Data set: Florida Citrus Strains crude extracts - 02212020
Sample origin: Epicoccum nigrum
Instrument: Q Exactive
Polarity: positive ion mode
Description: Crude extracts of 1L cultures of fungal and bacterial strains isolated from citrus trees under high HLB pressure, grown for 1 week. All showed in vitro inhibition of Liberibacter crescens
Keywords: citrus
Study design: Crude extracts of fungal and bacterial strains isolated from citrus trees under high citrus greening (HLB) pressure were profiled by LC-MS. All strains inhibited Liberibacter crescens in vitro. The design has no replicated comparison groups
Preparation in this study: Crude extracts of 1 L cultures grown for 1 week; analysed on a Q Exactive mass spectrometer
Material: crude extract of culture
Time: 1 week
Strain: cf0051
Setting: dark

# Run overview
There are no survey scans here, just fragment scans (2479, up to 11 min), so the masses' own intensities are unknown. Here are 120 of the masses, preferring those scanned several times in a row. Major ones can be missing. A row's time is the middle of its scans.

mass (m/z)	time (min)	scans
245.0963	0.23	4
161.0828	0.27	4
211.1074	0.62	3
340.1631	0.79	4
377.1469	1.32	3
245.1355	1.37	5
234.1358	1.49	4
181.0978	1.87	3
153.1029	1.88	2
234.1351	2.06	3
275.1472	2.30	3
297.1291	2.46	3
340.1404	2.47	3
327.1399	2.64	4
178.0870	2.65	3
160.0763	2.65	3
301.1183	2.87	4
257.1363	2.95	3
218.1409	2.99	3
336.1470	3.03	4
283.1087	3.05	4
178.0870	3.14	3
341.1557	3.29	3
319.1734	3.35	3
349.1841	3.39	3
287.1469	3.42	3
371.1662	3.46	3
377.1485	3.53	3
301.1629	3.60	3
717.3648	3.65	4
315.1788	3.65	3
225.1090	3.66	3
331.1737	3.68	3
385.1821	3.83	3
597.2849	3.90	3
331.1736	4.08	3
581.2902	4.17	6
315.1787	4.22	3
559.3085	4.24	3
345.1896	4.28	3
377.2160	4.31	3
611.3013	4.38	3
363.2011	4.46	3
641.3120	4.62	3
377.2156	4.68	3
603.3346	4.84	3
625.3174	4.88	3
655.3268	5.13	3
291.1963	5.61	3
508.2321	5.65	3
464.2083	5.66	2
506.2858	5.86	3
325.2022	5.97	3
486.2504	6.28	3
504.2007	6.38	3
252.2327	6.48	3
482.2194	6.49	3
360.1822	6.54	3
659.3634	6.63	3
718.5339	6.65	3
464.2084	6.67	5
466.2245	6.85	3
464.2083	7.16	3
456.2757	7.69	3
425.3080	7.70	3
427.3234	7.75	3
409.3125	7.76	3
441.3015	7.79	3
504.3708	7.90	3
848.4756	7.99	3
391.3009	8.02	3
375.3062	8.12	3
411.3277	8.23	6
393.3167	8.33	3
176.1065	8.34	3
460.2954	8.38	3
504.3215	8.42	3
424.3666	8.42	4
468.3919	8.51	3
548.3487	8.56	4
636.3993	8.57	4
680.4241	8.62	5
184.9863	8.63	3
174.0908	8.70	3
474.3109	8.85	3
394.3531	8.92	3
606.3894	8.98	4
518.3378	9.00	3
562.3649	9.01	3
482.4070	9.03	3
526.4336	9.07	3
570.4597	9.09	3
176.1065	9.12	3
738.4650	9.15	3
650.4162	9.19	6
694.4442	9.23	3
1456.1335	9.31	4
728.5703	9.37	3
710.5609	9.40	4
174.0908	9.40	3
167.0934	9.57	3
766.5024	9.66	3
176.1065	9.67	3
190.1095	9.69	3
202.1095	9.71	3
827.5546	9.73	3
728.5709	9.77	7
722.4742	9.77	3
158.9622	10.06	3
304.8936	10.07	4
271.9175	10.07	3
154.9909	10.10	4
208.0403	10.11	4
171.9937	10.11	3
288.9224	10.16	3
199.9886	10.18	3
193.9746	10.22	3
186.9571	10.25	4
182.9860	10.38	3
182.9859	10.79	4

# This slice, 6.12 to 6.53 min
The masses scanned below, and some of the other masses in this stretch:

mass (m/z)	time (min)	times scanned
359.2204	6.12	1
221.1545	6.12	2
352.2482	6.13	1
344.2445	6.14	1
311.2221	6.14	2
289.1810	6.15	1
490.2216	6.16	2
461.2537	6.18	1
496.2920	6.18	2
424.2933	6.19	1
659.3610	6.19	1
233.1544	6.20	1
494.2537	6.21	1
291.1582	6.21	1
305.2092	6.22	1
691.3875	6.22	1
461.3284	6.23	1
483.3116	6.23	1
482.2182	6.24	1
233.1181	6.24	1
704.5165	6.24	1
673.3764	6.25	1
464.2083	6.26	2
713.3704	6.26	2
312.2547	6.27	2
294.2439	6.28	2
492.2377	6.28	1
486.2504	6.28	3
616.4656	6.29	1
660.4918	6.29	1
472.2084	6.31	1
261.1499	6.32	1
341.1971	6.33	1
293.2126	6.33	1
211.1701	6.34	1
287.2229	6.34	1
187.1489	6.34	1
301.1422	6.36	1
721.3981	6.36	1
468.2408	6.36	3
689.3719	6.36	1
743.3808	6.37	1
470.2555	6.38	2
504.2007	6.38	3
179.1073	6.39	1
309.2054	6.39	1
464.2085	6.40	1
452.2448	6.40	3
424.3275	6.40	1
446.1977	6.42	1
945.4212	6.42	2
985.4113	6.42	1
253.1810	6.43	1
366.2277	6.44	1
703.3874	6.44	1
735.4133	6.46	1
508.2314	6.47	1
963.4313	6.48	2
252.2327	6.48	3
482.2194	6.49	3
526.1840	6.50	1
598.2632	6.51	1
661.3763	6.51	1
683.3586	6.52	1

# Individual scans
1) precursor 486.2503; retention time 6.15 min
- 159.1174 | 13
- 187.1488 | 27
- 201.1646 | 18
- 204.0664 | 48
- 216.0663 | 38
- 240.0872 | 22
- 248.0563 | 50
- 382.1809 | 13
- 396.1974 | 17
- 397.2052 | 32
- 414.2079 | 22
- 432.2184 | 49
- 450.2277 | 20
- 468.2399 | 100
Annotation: The ion is C27H36NO7+. Confidence 1.00.

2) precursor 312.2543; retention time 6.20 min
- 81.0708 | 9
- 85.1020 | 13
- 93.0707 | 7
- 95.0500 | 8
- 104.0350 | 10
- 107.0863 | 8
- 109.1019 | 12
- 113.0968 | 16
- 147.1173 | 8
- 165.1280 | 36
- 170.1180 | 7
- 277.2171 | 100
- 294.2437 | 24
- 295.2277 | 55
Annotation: The ion is C18H34NO3+. Confidence 1.00.

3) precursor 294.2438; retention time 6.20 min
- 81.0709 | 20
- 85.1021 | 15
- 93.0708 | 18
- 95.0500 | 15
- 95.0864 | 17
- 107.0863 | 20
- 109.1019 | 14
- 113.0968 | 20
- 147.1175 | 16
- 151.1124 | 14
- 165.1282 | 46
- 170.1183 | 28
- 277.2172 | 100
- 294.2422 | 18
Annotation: The ion is C18H32NO2+. Confidence 0.93.

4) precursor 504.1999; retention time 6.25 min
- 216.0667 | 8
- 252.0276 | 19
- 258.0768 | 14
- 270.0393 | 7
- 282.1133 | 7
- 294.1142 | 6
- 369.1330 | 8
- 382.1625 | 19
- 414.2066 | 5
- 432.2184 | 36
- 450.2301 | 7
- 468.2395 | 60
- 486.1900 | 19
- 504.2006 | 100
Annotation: Neutral losses: H2O to 486.1900. Likely formula C27H31NO7 ([M+Na]+, ion C27H31NNaO7+). This scan alone may not settle the call. Confidence 0.80.

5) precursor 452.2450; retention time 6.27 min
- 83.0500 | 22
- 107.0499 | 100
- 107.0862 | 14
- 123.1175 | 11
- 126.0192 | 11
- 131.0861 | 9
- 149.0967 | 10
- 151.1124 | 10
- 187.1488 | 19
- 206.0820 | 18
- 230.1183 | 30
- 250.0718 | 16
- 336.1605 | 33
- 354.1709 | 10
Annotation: The ion is C27H34NO5+. Confidence 1.00.

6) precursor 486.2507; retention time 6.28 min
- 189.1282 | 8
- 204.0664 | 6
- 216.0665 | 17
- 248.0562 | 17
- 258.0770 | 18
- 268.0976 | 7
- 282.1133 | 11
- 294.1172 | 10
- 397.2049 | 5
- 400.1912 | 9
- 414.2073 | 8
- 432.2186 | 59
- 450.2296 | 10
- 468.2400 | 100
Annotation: The ion is C27H36NO7+. Confidence 1.00.

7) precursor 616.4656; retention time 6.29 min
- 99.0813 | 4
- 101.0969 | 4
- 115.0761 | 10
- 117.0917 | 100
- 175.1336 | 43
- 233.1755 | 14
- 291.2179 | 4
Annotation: PPG (10), CC(O)COC(C)COC(C)COC(C)COC(C)COC(C)COC(C)COC(C)COC(C)COC(C)CO or a close isomer (C30H62O11, [M+NH4]+). Confidence 0.95. Class: Organooxygen compounds.
Ranked candidates for C30H62O11 [M+NH4]+: PPG (10), CC(O)COC(C)COC(C)COC(C)COC(C)COC(C)COC(C)COC(C)COC(C)COC(C)CO, p=48%; CC(O)COC(C)COC(C)COC(C)COC(C)COCC(C)OCC(C)OCC(C)OCC(C)OCC(C)O, p=10%; not listed, p=42%

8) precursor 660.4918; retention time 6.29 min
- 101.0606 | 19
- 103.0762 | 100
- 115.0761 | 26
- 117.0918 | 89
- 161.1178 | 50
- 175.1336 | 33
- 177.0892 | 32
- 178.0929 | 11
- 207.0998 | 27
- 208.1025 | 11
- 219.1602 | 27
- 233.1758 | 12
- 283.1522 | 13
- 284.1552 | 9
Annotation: Likely formula C32H66O12 ([M+NH4]+, ion C32H70NO12+). Confidence 0.95.
Ranked candidates for C32H66O12 [M+NH4]+: CC(O)COC(C)COC(C)COC(C)COC(C)COC(C)COC(C)COC(C)COC(C)COC(C)COCCO (in silico), p=8%; CC(CO)OCC(C)OCC(C)OCC(C)OCC(C)OCC(C)OCC(C)OCC(C)OCC(C)OCC(C)OCCO (in silico), p=6%; CCOCC(O)COC(C)COC(C)COC(C)COC(C)COC(C)COC(C)COC(C)COC(C)COC(C)CO, p=4%; not listed, p=82%

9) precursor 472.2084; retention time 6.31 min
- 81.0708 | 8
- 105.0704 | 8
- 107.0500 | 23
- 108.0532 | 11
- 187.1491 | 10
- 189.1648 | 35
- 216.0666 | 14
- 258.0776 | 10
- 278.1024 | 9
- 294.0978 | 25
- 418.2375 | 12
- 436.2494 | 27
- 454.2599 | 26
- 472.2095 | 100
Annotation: Small ions: 107.0500 C7H7O+, 105.0704 C8H9+, 81.0708 C6H9+. No formula scored well. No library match.

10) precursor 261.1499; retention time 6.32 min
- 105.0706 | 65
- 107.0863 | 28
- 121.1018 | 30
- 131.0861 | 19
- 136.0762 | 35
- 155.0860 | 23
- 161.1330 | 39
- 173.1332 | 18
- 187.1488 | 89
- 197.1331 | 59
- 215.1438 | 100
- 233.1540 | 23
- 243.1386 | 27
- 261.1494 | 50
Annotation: Likely formula C16H20O3 ([M+H]+, ion C16H21O3+). Confidence 0.77.

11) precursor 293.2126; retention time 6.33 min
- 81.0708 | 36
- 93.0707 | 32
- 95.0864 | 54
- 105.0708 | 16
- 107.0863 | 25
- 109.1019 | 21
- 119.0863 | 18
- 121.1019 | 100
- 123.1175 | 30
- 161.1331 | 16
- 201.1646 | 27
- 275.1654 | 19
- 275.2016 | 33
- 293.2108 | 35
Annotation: The ion is C18H29O3+. Confidence 1.00.

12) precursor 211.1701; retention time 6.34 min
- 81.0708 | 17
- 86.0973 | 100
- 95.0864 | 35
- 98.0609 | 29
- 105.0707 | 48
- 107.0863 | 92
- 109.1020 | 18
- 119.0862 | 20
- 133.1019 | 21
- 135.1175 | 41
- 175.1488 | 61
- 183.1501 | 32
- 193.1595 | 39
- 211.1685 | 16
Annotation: Neutral losses: H2O to 193.1595, 2 H2O to 175.1488. Small ions: 135.1175 C10H15+, 109.1020 C8H13+, 107.0863 C8H11+, 95.0864 C7H11+, 81.0708 C6H9+. No formula scored well. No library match.

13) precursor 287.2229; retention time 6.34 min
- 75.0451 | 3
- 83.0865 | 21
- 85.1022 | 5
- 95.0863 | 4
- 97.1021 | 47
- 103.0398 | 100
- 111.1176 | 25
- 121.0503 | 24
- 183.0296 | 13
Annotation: Likely formula C16H30O4 ([M+H]+, ion C16H31O4+). Confidence 0.90.

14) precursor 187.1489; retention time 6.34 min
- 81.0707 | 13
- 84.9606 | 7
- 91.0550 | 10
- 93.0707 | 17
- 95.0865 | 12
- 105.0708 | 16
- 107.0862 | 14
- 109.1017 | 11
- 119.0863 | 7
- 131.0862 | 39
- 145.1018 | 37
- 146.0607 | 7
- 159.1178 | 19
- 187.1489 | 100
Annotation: The ion is C14H19+. Confidence 1.00.

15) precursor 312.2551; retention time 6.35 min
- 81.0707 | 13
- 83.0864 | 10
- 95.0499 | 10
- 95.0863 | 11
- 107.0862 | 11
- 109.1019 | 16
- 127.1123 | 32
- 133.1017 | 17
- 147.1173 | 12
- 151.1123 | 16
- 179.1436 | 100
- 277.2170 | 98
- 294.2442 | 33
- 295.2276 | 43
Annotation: The ion is C18H34NO3+. Confidence 1.00.

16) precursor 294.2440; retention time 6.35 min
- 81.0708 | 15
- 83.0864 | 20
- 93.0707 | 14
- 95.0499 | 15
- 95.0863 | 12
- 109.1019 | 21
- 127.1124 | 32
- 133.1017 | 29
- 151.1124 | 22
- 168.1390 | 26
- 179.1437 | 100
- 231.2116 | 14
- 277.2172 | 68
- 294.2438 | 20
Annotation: The ion is C18H32NO2+. Confidence 0.99.

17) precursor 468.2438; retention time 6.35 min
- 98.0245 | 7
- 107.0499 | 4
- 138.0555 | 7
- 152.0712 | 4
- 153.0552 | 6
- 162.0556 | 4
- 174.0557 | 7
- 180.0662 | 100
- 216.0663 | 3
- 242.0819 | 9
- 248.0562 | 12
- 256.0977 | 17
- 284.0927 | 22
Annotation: Small ions: 153.0552 C8H9O3+, 138.0555 C7H8NO2+, 98.0245 C4H4NO2+. Formula candidates: C24H38NO6S+, score 0.70. The first would be C24H37NO6S as [M+H]+. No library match.

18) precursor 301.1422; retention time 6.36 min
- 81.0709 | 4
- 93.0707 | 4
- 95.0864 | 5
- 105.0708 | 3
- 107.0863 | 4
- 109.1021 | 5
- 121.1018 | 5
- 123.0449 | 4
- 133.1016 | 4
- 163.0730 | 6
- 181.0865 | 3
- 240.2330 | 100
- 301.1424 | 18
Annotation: Best ion formula, uncertain: C16H22NaO4+. Some main peaks are unassigned, so the spectrum may be mixed.

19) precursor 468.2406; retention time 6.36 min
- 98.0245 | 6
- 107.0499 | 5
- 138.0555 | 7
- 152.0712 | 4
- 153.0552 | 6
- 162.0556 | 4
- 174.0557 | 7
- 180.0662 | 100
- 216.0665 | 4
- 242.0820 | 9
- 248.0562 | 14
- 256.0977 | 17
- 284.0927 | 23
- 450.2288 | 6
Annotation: Best ion formula, uncertain: C27H34NO6+. This scan alone may not settle the call. Confidence 0.66.

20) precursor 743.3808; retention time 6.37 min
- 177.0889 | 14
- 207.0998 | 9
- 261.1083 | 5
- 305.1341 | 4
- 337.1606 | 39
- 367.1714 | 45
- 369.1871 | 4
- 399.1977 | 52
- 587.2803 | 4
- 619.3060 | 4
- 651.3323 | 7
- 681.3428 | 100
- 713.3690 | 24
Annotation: No formula scored well. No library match.

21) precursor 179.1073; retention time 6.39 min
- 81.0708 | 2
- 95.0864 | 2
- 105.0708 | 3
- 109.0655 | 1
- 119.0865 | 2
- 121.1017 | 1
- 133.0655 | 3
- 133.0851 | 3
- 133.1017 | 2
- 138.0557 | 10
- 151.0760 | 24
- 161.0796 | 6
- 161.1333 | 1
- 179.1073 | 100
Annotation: Neutral losses: C2H4 to 151.0760, C2H6O to 133.0655. Likely formula C11H14O2 ([M+H]+, ion C11H15O2+). Confidence 0.78.

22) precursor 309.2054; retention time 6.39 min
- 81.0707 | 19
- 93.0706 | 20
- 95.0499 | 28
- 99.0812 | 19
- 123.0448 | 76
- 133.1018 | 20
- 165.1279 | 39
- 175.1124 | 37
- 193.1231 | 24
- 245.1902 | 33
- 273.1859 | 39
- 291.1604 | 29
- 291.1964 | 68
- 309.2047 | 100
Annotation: Neutral losses: H2O to 291.1964, CH2O2 + H2O to 245.1902. Likely formula C16H30O4 ([M+Na]+, ion C16H30NaO4+). This ion alone may not settle the call. Confidence 0.73.

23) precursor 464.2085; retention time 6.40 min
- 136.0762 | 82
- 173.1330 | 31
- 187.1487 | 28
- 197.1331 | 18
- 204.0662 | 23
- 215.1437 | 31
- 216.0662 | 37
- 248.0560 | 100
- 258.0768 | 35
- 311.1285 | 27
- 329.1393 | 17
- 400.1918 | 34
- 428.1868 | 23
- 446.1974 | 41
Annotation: Neutral losses: H2O to 446.1974, 2 H2O to 428.1868, CH2O2 + H2O to 400.1918. Best ion formula, uncertain: C27H30NO6+. Confidence 0.84.

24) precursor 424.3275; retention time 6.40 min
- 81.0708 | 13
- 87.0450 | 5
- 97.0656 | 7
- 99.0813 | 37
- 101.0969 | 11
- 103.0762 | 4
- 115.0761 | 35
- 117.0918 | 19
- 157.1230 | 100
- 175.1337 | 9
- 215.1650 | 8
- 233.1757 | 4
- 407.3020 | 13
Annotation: Neutral losses: NH3 to 407.3020. [M+NH4]+ of C21H42O7; best candidate, uncertain: C=CCOCC(C)OCC(C)OCC(C)OCC(C)OCC(C)OCC(C)O. Confidence 0.62.
Ranked candidates for C21H42O7 [M+NH4]+: C=CCOCC(C)OCC(C)OCC(C)OCC(C)OCC(C)OCC(C)O, p=62%; not listed, p=38%

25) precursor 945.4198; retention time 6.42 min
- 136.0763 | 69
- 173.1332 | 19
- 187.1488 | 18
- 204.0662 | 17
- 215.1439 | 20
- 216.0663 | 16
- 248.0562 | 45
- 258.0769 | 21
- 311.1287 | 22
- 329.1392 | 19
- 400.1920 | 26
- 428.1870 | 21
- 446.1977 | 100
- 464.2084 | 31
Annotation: Small ions: 173.1332 C13H17+, 136.0763 C8H10NO+. Commonly read as 136.0763 (tyrosine immonium), though other structures fit. No formula scored well. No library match.

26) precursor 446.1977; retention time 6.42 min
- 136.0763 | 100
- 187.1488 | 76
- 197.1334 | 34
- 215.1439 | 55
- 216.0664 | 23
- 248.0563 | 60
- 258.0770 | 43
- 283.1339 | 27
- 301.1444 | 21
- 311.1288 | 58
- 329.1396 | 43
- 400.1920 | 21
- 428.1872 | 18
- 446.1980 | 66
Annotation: The ion is C27H28NO5+. Confidence 0.95.

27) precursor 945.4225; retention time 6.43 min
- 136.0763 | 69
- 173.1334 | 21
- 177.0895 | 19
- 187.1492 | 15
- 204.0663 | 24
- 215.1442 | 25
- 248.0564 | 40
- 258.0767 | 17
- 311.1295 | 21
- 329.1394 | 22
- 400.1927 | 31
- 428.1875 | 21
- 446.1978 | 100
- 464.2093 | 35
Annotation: Small ions: 173.1334 C13H17+, 136.0763 C8H10NO+. Commonly read as 136.0763 (tyrosine immonium), though other structures fit. No formula scored well. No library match.

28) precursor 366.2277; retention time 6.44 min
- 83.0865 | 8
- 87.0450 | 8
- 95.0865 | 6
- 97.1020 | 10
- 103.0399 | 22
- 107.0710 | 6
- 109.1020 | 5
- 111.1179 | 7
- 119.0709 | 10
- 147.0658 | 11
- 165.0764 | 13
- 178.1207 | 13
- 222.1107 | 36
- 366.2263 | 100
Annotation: Small ions: 119.0709 C5H11O3+, 103.0399 C4H7O3+, 97.1020 C7H13+, 87.0450 C4H7O2+, 83.0865 C6H11+. No formula scored well. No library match.

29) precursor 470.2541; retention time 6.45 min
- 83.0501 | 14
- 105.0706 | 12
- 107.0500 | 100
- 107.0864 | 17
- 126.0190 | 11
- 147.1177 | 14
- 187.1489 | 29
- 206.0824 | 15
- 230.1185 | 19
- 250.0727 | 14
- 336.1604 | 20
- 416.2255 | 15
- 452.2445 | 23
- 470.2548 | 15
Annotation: Neutral losses: H2O to 452.2445. Likely formula C27H35NO6 ([M+H]+, ion C27H36NO6+). Confidence 0.83.

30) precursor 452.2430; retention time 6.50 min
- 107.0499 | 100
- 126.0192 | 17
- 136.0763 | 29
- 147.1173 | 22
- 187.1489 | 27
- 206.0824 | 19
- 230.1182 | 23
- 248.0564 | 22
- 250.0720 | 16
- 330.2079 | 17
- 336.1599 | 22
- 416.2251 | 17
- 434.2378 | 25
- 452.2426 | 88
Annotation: Small ions: 147.1173 C11H15+, 136.0763 C8H10NO+, 126.0192 C5H4NO3+, 107.0499 C7H7O+. Commonly read as 136.0763 (tyrosine immonium), though other structures fit. No formula scored well. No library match.

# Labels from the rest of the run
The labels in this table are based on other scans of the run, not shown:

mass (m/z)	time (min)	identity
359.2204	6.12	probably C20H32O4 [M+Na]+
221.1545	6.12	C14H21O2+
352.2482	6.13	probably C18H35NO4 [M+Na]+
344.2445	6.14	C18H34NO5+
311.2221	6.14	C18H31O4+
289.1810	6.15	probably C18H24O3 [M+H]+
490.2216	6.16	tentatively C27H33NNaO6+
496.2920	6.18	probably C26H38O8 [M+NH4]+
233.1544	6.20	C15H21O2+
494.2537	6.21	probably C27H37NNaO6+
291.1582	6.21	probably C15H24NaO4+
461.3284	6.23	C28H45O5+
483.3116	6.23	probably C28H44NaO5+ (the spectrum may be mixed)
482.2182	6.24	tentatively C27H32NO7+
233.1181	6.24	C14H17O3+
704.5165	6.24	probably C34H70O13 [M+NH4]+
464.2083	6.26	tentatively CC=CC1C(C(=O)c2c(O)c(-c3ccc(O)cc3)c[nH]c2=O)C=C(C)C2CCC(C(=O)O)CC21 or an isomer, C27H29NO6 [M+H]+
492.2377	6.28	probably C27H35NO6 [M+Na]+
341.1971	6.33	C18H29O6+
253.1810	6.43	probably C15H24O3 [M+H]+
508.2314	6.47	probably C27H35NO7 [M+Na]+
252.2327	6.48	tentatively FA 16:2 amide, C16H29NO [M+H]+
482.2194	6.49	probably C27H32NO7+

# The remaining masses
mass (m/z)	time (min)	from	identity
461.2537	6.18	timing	probably [M+H-H2O]+ of the molecule that gives 496.2920 (C26H38O8)
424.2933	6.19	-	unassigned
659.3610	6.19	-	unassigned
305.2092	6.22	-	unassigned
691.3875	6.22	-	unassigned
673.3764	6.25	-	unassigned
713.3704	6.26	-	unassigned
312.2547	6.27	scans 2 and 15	C18H34NO3+
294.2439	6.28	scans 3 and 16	C18H32NO2+
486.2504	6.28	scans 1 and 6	C27H36NO7+
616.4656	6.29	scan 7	PPG (10) or an isomer, C30H62O11 [M+NH4]+, usually a lab contaminant
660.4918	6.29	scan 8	probably C32H66O12 [M+NH4]+
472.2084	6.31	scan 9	unassigned
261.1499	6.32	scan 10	probably C16H20O3 [M+H]+
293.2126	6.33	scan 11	C18H29O3+
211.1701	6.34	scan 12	unassigned
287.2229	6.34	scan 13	probably C16H30O4 [M+H]+
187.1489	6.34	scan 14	C14H19+
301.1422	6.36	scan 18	tentatively C16H22NaO4+ (the spectrum may be mixed)
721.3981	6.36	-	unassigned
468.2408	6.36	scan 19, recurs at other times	tentatively C27H34NO6+ (perhaps background, or a peak's tail)
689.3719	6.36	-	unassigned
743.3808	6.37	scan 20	unassigned
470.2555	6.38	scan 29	probably C27H35NO6 [M+H]+
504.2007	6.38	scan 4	probably C27H31NO7 [M+Na]+
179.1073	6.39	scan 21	probably C11H14O2 [M+H]+
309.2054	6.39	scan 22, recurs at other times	probably C16H30O4 [M+Na]+ (perhaps background, or a peak's tail)
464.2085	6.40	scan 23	tentatively C27H30NO6+
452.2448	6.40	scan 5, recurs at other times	C27H34NO5+ (perhaps background, or a peak's tail)
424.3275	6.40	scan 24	tentatively C=CCOCC(C)OCC(C)OCC(C)OCC(C)OCC(C)OCC(C)O, C21H42O7 [M+NH4]+, usually a lab contaminant
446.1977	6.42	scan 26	C27H28NO5+
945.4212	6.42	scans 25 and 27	unassigned
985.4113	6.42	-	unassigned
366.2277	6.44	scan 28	unassigned
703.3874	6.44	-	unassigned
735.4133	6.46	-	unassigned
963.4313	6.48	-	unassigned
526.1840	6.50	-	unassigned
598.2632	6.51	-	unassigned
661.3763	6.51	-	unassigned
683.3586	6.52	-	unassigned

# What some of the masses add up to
- At 6.18 min, 2 masses probably come from one molecule, C26H38O8: 496.2920 [M+NH4]+ and 461.2537 [M+H-H2O]+.